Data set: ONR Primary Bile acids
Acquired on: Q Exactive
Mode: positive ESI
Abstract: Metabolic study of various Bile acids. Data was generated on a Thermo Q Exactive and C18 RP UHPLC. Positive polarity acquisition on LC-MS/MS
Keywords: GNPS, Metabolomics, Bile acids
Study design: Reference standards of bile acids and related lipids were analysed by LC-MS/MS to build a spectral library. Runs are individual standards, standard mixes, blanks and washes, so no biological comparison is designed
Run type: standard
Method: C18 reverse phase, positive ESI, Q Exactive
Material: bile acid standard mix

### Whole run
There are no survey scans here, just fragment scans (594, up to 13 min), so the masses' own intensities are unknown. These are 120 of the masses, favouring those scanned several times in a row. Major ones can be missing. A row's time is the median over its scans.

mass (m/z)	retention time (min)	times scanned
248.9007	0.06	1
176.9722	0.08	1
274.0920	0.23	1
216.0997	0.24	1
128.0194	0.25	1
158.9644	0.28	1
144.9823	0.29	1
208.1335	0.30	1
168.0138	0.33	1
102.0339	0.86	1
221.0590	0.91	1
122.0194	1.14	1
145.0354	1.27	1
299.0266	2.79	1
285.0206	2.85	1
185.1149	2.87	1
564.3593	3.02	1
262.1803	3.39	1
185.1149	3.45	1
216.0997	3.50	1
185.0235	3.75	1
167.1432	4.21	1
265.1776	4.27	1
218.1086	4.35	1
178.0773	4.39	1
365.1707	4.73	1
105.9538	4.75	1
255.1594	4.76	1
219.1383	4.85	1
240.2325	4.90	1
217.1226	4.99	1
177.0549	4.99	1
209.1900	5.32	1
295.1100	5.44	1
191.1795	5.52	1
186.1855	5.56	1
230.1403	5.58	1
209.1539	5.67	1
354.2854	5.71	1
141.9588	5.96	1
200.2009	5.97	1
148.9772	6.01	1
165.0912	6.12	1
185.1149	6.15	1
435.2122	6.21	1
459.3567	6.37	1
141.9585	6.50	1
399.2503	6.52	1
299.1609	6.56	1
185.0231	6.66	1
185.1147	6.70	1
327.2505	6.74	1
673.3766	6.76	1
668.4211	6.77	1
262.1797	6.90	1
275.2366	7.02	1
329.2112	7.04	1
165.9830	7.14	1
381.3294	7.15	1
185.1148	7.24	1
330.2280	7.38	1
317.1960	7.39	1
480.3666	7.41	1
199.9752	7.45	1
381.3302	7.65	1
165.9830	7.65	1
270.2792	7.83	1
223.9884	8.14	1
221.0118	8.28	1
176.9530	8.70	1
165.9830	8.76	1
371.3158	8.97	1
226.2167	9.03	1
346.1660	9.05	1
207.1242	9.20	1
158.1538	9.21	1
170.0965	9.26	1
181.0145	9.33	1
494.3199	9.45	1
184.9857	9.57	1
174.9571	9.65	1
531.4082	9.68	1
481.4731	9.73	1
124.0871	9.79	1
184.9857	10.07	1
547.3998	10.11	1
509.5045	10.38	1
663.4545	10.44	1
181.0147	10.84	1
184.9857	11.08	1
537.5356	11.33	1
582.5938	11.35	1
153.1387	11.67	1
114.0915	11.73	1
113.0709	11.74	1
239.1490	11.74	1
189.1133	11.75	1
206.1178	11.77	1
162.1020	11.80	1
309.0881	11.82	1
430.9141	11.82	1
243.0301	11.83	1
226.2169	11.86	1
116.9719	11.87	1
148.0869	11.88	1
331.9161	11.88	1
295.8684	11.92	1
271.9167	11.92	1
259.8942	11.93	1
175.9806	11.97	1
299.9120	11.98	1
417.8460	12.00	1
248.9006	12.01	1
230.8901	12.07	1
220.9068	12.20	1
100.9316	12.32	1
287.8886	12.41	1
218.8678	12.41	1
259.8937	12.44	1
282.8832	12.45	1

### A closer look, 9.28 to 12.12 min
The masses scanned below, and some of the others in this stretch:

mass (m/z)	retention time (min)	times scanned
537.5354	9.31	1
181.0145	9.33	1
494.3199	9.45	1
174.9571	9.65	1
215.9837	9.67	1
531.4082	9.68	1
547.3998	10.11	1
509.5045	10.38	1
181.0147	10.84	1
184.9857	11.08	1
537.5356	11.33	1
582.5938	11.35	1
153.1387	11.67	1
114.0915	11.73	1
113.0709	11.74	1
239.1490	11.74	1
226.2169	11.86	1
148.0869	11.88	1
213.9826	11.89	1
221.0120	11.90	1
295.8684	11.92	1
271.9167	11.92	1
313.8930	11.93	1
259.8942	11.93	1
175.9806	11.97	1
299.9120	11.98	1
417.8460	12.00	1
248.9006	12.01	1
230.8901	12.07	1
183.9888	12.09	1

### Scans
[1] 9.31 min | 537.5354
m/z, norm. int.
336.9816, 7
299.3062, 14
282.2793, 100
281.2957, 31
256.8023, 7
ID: C34H69N2O2+; most likely C34H68N2O2 as [M+H]+. No structure assigned. Likely class: Fatty Acyls.
Ranked candidates for C34H68N2O2 [M+H]+:
0.53 N-[2-(hexadecanoylamino)ethyl]hexadecanamide, CCCCCCCCCCCCCCCC(=O)NCCNC(=O)CCCCCCCCCCCCCCC
0.47 none of these
Annotated peaks:
281.2957 C18H37N2+
282.2793 C18H36NO+
299.3062 C18H39N2O+

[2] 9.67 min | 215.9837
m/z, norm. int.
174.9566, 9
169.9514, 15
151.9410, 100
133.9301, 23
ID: Likely inorganic or metal-containing ion.

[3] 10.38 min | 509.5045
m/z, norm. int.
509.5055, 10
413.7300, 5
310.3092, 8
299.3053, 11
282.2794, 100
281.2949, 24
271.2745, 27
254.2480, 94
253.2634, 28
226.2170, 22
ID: C32H65N2O2+; most likely C32H64N2O2 as [M+H]+. No structure assigned. Likely class: Fatty Acyls.
Ranked candidates for C32H64N2O2 [M+H]+:
0.50 N-[2-(tetradecanoylamino)ethyl]hexadecanamide, CCCCCCCCCCCCCCCC(=O)NCCNC(=O)CCCCCCCCCCCCC
0.50 none of these
Annotated peaks:
226.2170 C14H28NO+
253.2634 C16H33N2+
254.2480 C16H32NO+
271.2745 C16H35N2O+
281.2949 C18H37N2+
282.2794 C18H36NO+
299.3053 C18H39N2O+
509.5055 C32H65N2O2+ (precursor)

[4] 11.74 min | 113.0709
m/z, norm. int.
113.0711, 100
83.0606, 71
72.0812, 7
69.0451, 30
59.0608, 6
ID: The ion is C5H9N2O+.
Ranked candidates for C5H8N2O [M+H]+:
0.14 OCCn1ccnc1
0.86 none of these
Annotated peaks:
59.0608 C2H7N2+ (loss of C3H2O)
69.0451 C3H5N2+ (loss of C2H4O)
83.0606 C4H7N2+ (loss of CH2O)
113.0711 C5H9N2O+ (precursor)

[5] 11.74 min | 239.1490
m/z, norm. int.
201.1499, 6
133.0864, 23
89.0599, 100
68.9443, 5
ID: Tentatively pentaethylene glycol, OCCOCCOCCOCCOCCO (C10H22O6, [M+H]+). Likely class: Organooxygen compounds.
Ranked candidates for C10H22O6 [M+H]+:
0.67 pentaethylene glycol, OCCOCCOCCOCCOCCO
0.33 none of these
Annotated peaks:
89.0599 C4H9O2+
133.0864 C6H13O3+

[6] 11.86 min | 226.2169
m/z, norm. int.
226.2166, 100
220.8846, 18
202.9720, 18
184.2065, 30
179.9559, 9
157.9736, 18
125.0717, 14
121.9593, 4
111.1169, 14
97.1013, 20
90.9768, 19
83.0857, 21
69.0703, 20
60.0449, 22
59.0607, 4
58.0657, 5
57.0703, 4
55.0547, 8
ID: The ion is C14H28NO+.
Annotated peaks:
55.0547 C4H7+
57.0703 C4H9+
58.0657 C3H8N+
60.0449 C2H6NO+
69.0703 C5H9+
83.0857 C6H11+
97.1013 C7H13+
111.1169 C8H15+
184.2065 C12H26N+ (loss of C2H2O)
226.2166 C14H28NO+ (precursor)

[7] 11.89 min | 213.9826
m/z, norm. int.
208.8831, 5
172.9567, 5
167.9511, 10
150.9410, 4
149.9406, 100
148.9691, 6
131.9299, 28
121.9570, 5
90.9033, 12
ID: Likely inorganic or metal-containing ion.

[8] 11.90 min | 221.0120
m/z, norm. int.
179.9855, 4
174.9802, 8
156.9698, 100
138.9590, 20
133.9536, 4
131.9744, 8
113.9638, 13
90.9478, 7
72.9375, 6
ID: Likely inorganic or metal-containing ion.

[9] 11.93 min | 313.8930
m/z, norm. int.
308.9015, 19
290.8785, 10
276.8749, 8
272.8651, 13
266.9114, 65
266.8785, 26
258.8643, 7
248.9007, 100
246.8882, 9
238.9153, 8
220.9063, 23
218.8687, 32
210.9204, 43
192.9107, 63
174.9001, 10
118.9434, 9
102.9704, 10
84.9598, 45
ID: Likely inorganic or metal-containing ion.

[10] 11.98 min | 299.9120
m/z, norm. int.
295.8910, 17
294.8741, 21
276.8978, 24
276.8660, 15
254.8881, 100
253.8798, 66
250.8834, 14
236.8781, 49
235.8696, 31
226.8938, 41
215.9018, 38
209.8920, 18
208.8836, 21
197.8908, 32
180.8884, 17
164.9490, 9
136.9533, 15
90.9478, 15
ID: Likely inorganic or metal-containing ion.

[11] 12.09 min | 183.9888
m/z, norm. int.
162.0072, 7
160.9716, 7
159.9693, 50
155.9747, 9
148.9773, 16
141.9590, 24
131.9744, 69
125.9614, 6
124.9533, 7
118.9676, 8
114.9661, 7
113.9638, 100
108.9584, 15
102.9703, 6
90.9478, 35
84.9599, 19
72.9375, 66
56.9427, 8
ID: Likely inorganic or metal-containing ion.

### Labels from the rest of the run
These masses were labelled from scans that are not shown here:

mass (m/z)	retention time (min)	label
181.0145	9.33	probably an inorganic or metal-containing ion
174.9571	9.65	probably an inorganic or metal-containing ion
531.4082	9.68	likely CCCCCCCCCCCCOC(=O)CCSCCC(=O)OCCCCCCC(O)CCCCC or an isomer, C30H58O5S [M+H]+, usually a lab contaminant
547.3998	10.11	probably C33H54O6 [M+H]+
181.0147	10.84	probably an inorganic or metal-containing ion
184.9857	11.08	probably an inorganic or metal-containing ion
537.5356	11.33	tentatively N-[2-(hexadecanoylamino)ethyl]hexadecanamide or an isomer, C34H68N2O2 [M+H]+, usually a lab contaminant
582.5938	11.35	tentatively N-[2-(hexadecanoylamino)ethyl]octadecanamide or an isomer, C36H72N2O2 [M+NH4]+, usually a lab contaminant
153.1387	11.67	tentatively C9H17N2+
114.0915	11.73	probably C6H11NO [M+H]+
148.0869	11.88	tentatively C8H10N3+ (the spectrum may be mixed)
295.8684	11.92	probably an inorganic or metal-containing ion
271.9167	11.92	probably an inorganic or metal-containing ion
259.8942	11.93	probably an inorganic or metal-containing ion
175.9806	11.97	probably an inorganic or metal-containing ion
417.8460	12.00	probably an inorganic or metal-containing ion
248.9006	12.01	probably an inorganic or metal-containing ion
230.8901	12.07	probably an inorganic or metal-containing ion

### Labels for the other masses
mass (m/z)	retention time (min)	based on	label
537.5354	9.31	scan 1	probably C34H68N2O2 [M+H]+
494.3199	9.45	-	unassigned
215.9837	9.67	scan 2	probably an inorganic or metal-containing ion
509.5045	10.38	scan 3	probably C32H64N2O2 [M+H]+
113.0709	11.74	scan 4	C5H9N2O+
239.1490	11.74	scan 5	tentatively pentaethylene glycol, C10H22O6 [M+H]+, usually a lab contaminant
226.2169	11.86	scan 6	C14H28NO+
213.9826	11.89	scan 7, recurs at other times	probably an inorganic or metal-containing ion (perhaps background, or a peak's tail)
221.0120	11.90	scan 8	probably an inorganic or metal-containing ion
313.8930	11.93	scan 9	probably an inorganic or metal-containing ion
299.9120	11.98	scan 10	probably an inorganic or metal-containing ion
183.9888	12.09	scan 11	probably an inorganic or metal-containing ion